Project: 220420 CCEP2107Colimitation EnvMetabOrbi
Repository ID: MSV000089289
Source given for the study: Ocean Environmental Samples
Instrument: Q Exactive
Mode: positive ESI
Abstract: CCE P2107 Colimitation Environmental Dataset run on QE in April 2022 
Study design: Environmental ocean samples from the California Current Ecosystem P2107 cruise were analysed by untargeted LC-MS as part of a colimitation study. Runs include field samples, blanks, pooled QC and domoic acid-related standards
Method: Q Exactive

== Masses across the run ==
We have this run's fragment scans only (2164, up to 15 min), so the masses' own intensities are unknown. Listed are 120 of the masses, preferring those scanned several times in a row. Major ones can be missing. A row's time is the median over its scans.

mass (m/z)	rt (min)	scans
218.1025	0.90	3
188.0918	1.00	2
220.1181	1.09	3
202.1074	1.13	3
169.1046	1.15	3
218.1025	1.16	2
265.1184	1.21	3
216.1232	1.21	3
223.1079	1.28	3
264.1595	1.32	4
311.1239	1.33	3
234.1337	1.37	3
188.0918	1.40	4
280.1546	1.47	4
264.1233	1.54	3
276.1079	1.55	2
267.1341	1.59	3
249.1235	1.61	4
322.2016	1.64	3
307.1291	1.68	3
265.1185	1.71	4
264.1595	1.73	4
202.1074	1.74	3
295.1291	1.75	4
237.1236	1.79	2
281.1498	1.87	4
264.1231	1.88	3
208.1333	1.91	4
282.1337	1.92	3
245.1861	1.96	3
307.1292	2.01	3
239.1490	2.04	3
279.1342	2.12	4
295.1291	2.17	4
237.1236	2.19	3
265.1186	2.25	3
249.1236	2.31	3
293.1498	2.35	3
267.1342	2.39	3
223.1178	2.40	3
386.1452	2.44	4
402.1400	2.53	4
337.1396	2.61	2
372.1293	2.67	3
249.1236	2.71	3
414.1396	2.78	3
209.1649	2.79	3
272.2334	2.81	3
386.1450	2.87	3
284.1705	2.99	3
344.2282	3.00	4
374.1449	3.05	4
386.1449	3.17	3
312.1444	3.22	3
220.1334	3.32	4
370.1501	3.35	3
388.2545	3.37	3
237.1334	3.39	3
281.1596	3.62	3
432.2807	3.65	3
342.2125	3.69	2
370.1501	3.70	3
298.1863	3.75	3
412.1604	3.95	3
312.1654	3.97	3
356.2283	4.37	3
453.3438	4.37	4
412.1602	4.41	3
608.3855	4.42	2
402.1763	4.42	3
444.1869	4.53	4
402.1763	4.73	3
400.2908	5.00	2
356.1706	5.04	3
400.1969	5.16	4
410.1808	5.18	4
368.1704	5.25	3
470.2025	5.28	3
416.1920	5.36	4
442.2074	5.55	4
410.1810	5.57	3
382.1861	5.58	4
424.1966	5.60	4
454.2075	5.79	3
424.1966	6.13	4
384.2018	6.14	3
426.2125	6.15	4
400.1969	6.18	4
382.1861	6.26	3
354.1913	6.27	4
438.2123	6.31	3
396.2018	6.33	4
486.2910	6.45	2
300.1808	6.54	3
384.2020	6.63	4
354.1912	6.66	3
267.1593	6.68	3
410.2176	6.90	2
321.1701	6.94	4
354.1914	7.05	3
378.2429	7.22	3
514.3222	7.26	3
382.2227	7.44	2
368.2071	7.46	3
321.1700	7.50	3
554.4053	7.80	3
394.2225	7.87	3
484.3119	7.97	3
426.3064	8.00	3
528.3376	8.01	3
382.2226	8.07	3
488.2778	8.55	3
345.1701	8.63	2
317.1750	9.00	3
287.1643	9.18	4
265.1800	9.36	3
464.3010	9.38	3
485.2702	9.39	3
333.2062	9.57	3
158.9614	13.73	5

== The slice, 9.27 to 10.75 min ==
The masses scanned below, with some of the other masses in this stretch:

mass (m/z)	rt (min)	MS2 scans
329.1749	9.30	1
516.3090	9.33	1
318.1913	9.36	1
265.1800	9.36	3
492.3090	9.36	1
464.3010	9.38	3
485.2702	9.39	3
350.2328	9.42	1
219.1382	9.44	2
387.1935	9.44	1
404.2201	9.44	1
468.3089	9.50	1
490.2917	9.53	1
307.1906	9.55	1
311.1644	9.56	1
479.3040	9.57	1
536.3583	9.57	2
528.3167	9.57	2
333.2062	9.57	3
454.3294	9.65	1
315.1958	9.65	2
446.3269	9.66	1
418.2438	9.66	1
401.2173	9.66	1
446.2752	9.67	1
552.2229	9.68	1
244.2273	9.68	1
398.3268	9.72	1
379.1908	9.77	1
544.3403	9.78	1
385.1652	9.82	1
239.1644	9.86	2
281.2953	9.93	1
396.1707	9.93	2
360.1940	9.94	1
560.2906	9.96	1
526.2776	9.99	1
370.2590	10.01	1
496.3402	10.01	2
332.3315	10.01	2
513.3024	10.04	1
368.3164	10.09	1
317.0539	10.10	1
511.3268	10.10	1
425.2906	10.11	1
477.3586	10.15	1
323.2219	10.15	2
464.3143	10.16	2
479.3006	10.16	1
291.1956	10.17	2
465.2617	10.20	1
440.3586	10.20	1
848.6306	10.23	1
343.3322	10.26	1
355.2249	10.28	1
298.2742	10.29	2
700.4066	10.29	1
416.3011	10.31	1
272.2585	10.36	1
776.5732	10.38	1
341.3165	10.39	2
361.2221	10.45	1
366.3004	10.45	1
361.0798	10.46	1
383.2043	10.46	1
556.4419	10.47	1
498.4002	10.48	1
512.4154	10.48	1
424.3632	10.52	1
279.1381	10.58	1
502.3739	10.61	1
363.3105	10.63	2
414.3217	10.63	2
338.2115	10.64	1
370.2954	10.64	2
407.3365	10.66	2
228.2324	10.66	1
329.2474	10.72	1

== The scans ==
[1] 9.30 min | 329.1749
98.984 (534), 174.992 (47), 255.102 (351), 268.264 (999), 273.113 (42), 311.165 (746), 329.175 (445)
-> The ion is C20H25O4+.

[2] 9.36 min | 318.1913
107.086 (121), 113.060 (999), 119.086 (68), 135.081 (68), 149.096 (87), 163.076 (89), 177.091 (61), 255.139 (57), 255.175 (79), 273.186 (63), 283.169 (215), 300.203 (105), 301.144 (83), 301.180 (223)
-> Ion C15H28NO6+, likely [M+NH4]+ of C15H24O6; structure open. This scan alone may not settle the call. Confidence 0.91.
Peak assignments:
- 107.086: C8H11+
- 113.060: C6H9O2+
- 119.086: C9H11+
- 135.081: C9H11O+
- 149.096: C10H13O+
- 163.076: C10H11O2+

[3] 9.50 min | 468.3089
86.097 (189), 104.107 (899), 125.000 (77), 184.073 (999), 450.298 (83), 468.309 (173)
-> Lipid: LPC 14:0 (C22H46NO7P, [M+H]+). The spectrum gives chain length, not branching or attachment site.
Peak assignments:
- 86.097: C5H12N+
- 104.107: C5H14NO+
- 125.000: C2H6O4P+
- 184.073: C5H15NO4P+
- 450.298: C22H45NO6P+ (H2O lost)
- 468.309: C22H47NO7P+ (precursor)

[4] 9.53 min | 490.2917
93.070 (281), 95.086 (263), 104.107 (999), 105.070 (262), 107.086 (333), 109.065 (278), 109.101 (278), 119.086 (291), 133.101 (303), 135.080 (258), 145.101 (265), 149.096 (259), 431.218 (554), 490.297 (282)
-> Appears at about the same time as scan 3, and the two masses fit one molecule, C22H46NO7P, as [M+H]+ there and [M+Na]+ here. Likely the lipid LPC 14:0 (C22H46NO7P, [M+Na]+). Confidence 0.71.
Peak assignments:
- 93.070: C7H9+
- 95.086: C7H11+
- 104.107: C5H14NO+
- 105.070: C8H9+
- 107.086: C8H11+
- 109.065: C7H9O+
- 109.101: C8H13+
- 119.086: C9H11+
- 133.101: C10H13+
- 135.080: C9H11O+
- 145.101: C11H13+
- 149.096: C10H13O+
- 431.218: C19H37NaO7P+ (C3H9N lost)
- 490.297: C22H46NNaO7P+ (precursor)

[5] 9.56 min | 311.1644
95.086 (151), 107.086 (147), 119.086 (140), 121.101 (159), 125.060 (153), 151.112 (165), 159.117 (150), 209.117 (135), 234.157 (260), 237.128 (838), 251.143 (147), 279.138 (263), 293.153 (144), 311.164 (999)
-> The ion is C20H23O3+. Confidence 0.99.
Peak assignments:
- 95.086: C7H11+
- 107.086: C8H11+
- 119.086: C9H11+
- 121.101: C9H13+
- 125.060: C7H9O2+
- 151.112: C10H15O+
- 159.117: C12H15+
- 209.117: C12H17O3+
- 237.128: C17H17O+ (C3H6O2 lost)
- 251.143: C18H19O+ (C2H4O2 lost)
- 279.138: C19H19O2+ (CH4O lost)
- 293.153: C20H21O2+ (H2O lost)
- 311.164: C20H23O3+ (precursor)

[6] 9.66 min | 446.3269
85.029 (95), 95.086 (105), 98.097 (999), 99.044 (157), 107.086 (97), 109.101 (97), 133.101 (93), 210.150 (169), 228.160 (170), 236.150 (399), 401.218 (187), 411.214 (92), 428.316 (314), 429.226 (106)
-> The ion is C27H44NO4+. Confidence 0.99.
Peak assignments:
- 85.029: C4H5O2+
- 95.086: C7H11+
- 98.097: C6H12N+
- 99.044: C5H7O2+
- 107.086: C8H11+
- 109.101: C8H13+
- 133.101: C10H13+
- 210.150: C12H20NO2+
- 228.160: C12H22NO3+
- 428.316: C27H42NO3+ (H2O lost)

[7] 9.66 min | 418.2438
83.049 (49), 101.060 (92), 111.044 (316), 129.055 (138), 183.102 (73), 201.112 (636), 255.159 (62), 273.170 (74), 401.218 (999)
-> The ion is C20H36NO8+. Confidence 1.00. Likely class: Carboxylic acids and derivatives.
Peak assignments:
- 83.049: C5H7O+
- 101.060: C5H9O2+
- 111.044: C6H7O2+
- 129.055: C6H9O3+
- 183.102: C10H15O3+
- 201.112: C10H17O4+
- 255.159: C14H23O4+
- 273.170: C14H25O5+
- 401.218: C20H33O8+ (NH3 lost)

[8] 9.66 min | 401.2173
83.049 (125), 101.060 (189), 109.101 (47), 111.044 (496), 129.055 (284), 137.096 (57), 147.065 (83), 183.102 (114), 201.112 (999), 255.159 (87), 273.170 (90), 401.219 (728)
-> The ion is C20H33O8+. Confidence 0.99.
Peak assignments:
- 83.049: C5H7O+
- 101.060: C5H9O2+
- 109.101: C8H13+
- 111.044: C6H7O2+
- 129.055: C6H9O3+
- 137.096: C9H13O+
- 147.065: C6H11O4+
- 183.102: C10H15O3+
- 201.112: C10H17O4+
- 255.159: C14H23O4+
- 273.170: C14H25O5+
- 401.219: C20H33O8+ (precursor)

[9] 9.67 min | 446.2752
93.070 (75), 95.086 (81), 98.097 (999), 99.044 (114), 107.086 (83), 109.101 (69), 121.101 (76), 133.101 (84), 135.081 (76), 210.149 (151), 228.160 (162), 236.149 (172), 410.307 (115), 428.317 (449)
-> Ion formula probably C22H40NO8+. This scan alone may not settle the call. Confidence 0.80.
Peak assignments:
- 93.070: C7H9+
- 95.086: C7H11+
- 99.044: C5H7O2+
- 107.086: C8H11+
- 109.101: C8H13+
- 121.101: C9H13+
- 133.101: C10H13+
- 135.081: C9H11O+
- 210.149: C12H20NO2+
- 228.160: C12H22NO3+
- 236.149: C10H22NO5+

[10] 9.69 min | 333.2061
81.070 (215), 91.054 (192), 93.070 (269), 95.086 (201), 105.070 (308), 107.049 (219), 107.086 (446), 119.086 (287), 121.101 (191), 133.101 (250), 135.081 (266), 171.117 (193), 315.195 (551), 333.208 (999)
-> The ion is C20H29O4+. Confidence 1.00.
Peak assignments:
- 81.070: C6H9+
- 91.054: C7H7+
- 93.070: C7H9+
- 95.086: C7H11+
- 105.070: C8H9+
- 107.049: C7H7O+
- 107.086: C8H11+
- 119.086: C9H11+
- 121.101: C9H13+
- 133.101: C10H13+
- 135.081: C9H11O+
- 171.117: C13H15+
- 315.195: C20H27O3+ (H2O lost)
- 333.208: C20H29O4+ (precursor)

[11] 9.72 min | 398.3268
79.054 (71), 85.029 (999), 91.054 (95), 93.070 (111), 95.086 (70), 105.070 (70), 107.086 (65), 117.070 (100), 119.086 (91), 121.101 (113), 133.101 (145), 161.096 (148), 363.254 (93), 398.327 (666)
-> Level 3: CAR 16:1 | C23H43NO4 | [M+H]+.
Peak assignments:
- 79.054: C6H7+
- 85.029: C4H5O2+
- 91.054: C7H7+
- 93.070: C7H9+
- 95.086: C7H11+
- 105.070: C8H9+
- 107.086: C8H11+
- 117.070: C9H9+
- 119.086: C9H11+
- 121.101: C9H13+
- 133.101: C10H13+
- 161.096: C11H13O+
- 398.327: C23H44NO4+ (precursor)

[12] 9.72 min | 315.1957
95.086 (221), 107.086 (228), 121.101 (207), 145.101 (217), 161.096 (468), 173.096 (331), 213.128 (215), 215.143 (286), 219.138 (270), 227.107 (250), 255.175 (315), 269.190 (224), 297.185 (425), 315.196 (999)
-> The ion is C20H27O3+. Confidence 1.00.
Peak assignments:
- 95.086: C7H11+
- 107.086: C8H11+
- 121.101: C9H13+
- 145.101: C11H13+
- 161.096: C11H13O+
- 173.096: C12H13O+
- 213.128: C15H17O+
- 215.143: C15H19O+
- 219.138: C14H19O2+ (C6H8O lost)
- 227.107: C15H15O2+ (C5H12O lost)
- 255.175: C18H23O+ (C2H4O2 lost)
- 269.190: C19H25O+ (CH2O2 lost)
- 297.185: C20H25O2+ (H2O lost)
- 315.196: C20H27O3+ (precursor)

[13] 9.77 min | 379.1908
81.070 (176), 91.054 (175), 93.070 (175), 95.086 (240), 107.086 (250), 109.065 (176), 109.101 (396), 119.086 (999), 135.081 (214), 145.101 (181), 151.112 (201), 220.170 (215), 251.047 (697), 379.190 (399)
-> Small ions: 151.112 C10H15O+, 145.101 C11H13+, 135.081 C9H11O+, 119.086 C9H11+, 109.101 C8H13+, 109.065 C7H9O+, 107.086 C8H11+, 95.086 C7H11+, 93.070 C7H9+, 91.054 C7H7+, 81.070 C6H9+. Possible markers: 91.054 (benzyl or tropylium).

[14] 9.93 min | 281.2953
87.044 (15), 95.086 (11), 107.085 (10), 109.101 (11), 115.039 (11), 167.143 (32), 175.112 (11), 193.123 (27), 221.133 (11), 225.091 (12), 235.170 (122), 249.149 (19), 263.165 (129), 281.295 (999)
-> Small ions: 109.101 C8H13+, 95.086 C7H11+.

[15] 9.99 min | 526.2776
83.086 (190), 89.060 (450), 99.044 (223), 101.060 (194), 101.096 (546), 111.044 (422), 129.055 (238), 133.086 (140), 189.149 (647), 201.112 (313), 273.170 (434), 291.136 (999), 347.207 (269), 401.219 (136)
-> Candidate ion formulas, none certain: C23H45NO10P+ 0.81; C28H41NNaO7+ 0.13. Under C23H45NO10P+: fragment formulas: 347.207 C17H31O7+, 291.136 C13H24O5P+, 273.170 C14H25O5+, 201.112 C10H17O4+, 189.149 C10H21O3+, 133.086 C6H13O3+, 129.055 C6H9O3+, 111.044 C6H7O2+, 101.096 C6H13O+, 101.060 C5H9O2+, 99.044 C5H7O2+, 89.060 C4H9O2+, 83.086 C6H11+.

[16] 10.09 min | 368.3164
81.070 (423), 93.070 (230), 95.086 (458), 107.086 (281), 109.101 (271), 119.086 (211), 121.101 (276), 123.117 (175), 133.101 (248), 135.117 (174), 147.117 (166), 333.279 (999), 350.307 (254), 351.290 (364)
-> Tentatively the lipid FA 20:1 amide of glycine (C22H41NO3, [M+H]+). Confidence 0.52.
Peak assignments:
- 81.070: C6H9+
- 93.070: C7H9+
- 95.086: C7H11+
- 107.086: C8H11+
- 109.101: C8H13+
- 119.086: C9H11+
- 121.101: C9H13+
- 123.117: C9H15+
- 133.101: C10H13+
- 135.117: C10H15+
- 147.117: C11H15+
- 333.279: C22H37O2+ (H2O + NH3 lost)
- 350.307: C22H40NO2+ (H2O lost)
- 351.290: C22H39O3+ (NH3 lost)

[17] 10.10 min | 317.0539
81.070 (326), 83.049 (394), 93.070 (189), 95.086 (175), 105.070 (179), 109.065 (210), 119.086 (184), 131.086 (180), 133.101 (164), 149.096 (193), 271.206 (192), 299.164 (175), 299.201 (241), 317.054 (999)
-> Small ions: 109.065 C7H9O+, 105.070 C8H9+, 95.086 C7H11+, 93.070 C7H9+, 83.049 C5H7O+, 81.070 C6H9+.

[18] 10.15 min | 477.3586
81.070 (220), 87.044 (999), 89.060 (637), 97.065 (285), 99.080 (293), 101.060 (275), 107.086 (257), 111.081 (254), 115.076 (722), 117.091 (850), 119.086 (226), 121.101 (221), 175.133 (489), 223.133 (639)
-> Candidate ion formulas, none certain: C29H49O5+ 0.79. Under C29H49O5+: peaks explained: 223.133 C13H19O3+, 175.133 C9H19O3+, 121.101 C9H13+, 119.086 C9H11+, 117.091 C6H13O2+, 115.076 C6H11O2+, 111.081 C7H11O+, 107.086 C8H11+, 101.060 C5H9O2+, 99.080 C6H11O+, 97.065 C6H9O+, 87.044 C4H7O2+, 81.070 C6H9+.

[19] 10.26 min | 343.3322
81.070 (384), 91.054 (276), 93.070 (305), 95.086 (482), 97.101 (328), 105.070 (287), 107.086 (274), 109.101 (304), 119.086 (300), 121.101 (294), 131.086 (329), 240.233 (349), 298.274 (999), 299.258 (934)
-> Ion formula probably C20H43N2O2+. The call may need more than this one scan. Confidence 0.70.
Peak assignments:
- 81.070: C6H9+
- 91.054: C7H7+
- 93.070: C7H9+
- 95.086: C7H11+
- 97.101: C7H13+
- 105.070: C8H9+
- 107.086: C8H11+
- 109.101: C8H13+
- 119.086: C9H11+
- 121.101: C9H13+
- 131.086: C10H11+
- 240.233: C15H30NO+
- 298.274: C18H36NO2+ (C2H7N lost)

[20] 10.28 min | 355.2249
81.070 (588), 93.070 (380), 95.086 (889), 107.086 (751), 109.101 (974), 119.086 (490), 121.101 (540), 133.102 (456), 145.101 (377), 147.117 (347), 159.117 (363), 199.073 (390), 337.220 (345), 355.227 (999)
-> Small ions: 159.117 C12H15+, 147.117 C11H15+, 145.101 C11H13+, 133.102 C10H13+, 121.101 C9H13+, 119.086 C9H11+, 109.101 C8H13+, 107.086 C8H11+, 95.086 C7H11+, 93.070 C7H9+, 81.070 C6H9+. Candidate ion formulas, none certain: C21H32NaO3+ 0.23; C16H36O6P+ 0.22.

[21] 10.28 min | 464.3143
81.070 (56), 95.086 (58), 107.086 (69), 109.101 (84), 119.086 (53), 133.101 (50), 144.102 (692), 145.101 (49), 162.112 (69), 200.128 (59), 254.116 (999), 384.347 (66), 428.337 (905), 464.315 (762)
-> Mass differences fit HCl to 428.337. Small ions: 162.112 C7H16NO3+, 144.102 C7H14NO2+, 119.086 C9H11+, 109.101 C8H13+, 107.086 C8H11+, 95.086 C7H11+, 81.070 C6H9+.

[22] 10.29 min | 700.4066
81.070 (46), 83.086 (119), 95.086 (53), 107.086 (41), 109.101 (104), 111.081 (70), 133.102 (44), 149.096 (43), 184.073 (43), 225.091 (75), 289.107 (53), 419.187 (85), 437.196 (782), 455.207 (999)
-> Ion C39H58NO10+, likely [M+NH4]+ of C39H54O10; structure open. Confidence 0.89.
Peak assignments:
- 81.070: C6H9+
- 83.086: C6H11+
- 95.086: C7H11+
- 107.086: C8H11+
- 109.101: C8H13+
- 111.081: C7H11O+
- 133.102: C10H13+
- 149.096: C10H13O+
- 225.091: C15H13O2+
- 289.107: C16H17O5+
- 437.196: C26H29O6+
- 455.207: C26H31O7+

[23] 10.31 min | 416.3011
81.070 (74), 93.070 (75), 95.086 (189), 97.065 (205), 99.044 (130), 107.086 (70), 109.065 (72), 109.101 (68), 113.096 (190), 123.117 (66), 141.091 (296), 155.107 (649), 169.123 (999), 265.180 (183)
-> Ion formula probably C22H42NO6+. Confidence 0.52.
Peak assignments:
- 81.070: C6H9+
- 93.070: C7H9+
- 95.086: C7H11+
- 97.065: C6H9O+
- 99.044: C5H7O2+
- 107.086: C8H11+
- 109.065: C7H9O+
- 109.101: C8H13+
- 113.096: C7H13O+
- 123.117: C9H15+
- 141.091: C8H13O2+
- 155.107: C9H15O2+
- 169.123: C10H17O2+

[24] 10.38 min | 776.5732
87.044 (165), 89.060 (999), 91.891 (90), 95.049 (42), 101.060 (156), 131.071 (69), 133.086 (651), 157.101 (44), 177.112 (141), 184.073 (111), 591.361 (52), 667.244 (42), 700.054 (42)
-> Ion formula probably C38H82NO14+. Confidence 0.50. Likely class: Organooxygen compounds.
Candidates for C38H78O14 [M+NH4]+, with the chance of each:
- CCCCCCCCCCCCOCCOCCOCCOCCOCCOCCOCCOCCOCCOCCOCCOCCOCCO 42%
- something else 58%
Peak assignments:
- 87.044: C4H7O2+
- 89.060: C4H9O2+
- 95.049: C6H7O+
- 101.060: C5H9O2+
- 131.071: C6H11O3+
- 133.086: C6H13O3+
- 157.101: C12H13+
- 177.112: C8H17O4+
- 591.361: C26H55O14+

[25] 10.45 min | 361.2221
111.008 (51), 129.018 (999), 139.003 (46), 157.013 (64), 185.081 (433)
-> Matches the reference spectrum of Tributyl citrate. Formula C18H32O7, ion [M+H]+, structure CCCCOC(=O)CC(O)(CC(=O)OCCCC)C(=O)OCCCC.
Peak assignments:
- 111.008: C5H3O3+
- 129.018: C5H5O4+
- 157.013: C6H5O5+
- 185.081: C9H13O4+

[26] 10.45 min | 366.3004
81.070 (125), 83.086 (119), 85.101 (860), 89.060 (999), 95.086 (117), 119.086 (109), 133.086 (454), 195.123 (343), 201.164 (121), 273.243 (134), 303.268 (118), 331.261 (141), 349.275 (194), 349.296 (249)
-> Ion formula probably C22H40NO3+. Confidence 0.89.
Peak assignments:
- 81.070: C6H9+
- 83.086: C6H11+
- 85.101: C6H13+
- 95.086: C7H11+
- 119.086: C9H11+
- 201.164: C15H21+
- 273.243: C16H33O3+ (C6H7N lost)
- 303.268: C21H35O+ (CH5NO2 lost)
- 349.275: C22H37O3+ (NH3 lost)

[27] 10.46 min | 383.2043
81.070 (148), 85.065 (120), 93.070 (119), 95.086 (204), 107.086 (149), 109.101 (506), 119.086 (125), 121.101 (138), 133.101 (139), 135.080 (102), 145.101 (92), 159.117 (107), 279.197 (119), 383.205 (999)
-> Elutes with scan 25, and together they fit one molecule, C18H32O7, as [M+H]+ there and [M+Na]+ here. Tentatively Tributyl citrate, CCCCOC(=O)CC(O)(CC(=O)OCCCC)C(=O)OCCCC or a related isomer (C18H32O7, [M+Na]+). This ion alone may not settle the call. Confidence 0.63.
Peak assignments:
- 81.070: C6H9+
- 85.065: C5H9O+
- 93.070: C7H9+
- 95.086: C7H11+
- 107.086: C8H11+
- 109.101: C8H13+
- 119.086: C9H11+
- 121.101: C9H13+
- 133.101: C10H13+
- 135.080: C9H11O+
- 145.101: C11H13+
- 159.117: C12H15+
- 383.205: C18H32NaO7+ (precursor)

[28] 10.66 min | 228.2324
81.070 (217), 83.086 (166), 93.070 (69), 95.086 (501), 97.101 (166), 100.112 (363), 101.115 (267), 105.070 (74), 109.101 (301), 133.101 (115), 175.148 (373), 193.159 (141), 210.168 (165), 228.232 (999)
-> Ion C14H30NO+, likely [M+H]+ of C14H29NO; structure open. Confidence 0.78.
Peak assignments:
- 81.070: C6H9+
- 83.086: C6H11+
- 93.070: C7H9+
- 95.086: C7H11+
- 97.101: C7H13+
- 100.112: C6H14N+
- 109.101: C8H13+
- 228.232: C14H30NO+ (precursor)

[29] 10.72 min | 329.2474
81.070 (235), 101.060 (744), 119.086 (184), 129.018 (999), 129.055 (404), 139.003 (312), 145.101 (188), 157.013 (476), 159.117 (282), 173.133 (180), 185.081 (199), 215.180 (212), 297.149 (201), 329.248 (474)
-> The ion is C22H33O2+. Confidence 0.99.
Peak assignments:
- 81.070: C6H9+
- 101.060: C5H9O2+
- 119.086: C9H11+
- 145.101: C11H13+
- 159.117: C12H15+
- 173.133: C13H17+
- 215.180: C16H23+
- 329.248: C22H33O2+ (precursor)

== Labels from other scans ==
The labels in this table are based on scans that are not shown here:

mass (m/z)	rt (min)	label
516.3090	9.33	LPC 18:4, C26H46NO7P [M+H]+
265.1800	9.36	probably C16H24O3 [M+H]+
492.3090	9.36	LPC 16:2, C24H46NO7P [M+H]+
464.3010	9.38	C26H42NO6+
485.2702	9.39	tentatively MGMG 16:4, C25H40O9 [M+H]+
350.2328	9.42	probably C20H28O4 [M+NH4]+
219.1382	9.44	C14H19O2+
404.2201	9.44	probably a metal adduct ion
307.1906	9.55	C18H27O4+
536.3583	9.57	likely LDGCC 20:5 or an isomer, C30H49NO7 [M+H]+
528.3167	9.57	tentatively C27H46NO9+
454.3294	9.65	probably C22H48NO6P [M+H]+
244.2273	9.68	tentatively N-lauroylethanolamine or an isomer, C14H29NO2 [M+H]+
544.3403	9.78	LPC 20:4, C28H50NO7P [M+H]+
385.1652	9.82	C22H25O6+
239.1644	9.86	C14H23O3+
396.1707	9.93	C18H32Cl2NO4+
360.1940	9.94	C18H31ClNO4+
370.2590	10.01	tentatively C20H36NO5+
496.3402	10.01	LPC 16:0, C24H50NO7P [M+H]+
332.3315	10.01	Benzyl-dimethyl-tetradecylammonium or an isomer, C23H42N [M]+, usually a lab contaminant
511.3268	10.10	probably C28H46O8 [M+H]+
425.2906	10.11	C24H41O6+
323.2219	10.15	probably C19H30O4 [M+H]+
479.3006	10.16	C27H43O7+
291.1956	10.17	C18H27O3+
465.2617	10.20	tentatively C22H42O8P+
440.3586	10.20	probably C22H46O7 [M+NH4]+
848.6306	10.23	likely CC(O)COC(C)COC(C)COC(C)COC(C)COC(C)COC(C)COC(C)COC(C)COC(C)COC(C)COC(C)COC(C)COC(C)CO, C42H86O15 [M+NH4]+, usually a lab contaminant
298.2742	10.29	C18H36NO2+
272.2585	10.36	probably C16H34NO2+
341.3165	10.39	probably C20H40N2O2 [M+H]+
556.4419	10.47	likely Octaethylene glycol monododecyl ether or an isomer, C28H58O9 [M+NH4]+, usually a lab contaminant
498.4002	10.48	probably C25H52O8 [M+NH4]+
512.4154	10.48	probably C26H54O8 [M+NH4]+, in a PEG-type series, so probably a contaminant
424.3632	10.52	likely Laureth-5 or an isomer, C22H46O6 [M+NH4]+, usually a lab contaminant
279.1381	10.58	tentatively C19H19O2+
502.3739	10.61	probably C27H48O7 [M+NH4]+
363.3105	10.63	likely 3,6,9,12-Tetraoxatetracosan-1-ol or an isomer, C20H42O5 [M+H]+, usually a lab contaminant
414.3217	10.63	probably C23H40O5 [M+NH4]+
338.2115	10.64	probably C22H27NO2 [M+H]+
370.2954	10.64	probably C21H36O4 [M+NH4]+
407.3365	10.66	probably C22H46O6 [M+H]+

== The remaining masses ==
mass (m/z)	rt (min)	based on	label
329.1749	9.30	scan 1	probably C20H25O4+
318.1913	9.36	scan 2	probably C15H24O6 [M+NH4]+
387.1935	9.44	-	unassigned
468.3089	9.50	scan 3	LPC 14:0, C22H46NO7P [M+H]+
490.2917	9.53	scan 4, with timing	probably [M+Na]+ of the molecule that gives 468.3089 (LPC 14:0)
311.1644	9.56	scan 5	C20H23O3+
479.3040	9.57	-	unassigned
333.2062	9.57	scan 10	C20H29O4+
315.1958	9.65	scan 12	C20H27O3+
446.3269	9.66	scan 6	C27H44NO4+
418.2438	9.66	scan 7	C20H36NO8+
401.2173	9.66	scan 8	C20H33O8+
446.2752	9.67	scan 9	tentatively C22H40NO8+
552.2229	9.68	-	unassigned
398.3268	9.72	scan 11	CAR 16:1, C23H43NO4 [M+H]+
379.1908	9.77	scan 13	unassigned
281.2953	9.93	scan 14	unassigned
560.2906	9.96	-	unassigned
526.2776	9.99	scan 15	unassigned
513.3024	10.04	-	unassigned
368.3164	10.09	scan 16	tentatively FA 20:1 amide of glycine, C22H41NO3 [M+H]+
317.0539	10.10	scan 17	unassigned
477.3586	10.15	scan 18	unassigned
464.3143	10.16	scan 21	unassigned
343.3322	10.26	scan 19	tentatively C20H43N2O2+
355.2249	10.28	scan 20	unassigned
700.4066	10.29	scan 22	probably C39H54O10 [M+NH4]+
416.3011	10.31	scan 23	tentatively C22H42NO6+
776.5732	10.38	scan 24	tentatively C38H82NO14+, in a PEG-type series, so probably a contaminant
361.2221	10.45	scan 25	putatively Tributyl citrate, C18H32O7 [M+H]+, usually a lab contaminant
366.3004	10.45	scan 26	tentatively C22H40NO3+
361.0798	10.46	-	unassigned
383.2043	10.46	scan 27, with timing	probably [M+Na]+ of the molecule that gives 361.2221 (putatively Tributyl citrate), usually a lab contaminant
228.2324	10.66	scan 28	probably C14H29NO [M+H]+
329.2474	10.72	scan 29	C22H33O2+

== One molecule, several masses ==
- At 9.50 min, 2 masses probably come from one molecule, LPC 14:0 (C22H46NO7P): 468.3089 [M+H]+ and 490.2917 [M+Na]+.
- At 10.45 min, 2 masses probably come from one molecule, putatively Tributyl citrate (C18H32O7), usually a lab contaminant: 361.2221 [M+H]+ and 383.2043 [M+Na]+.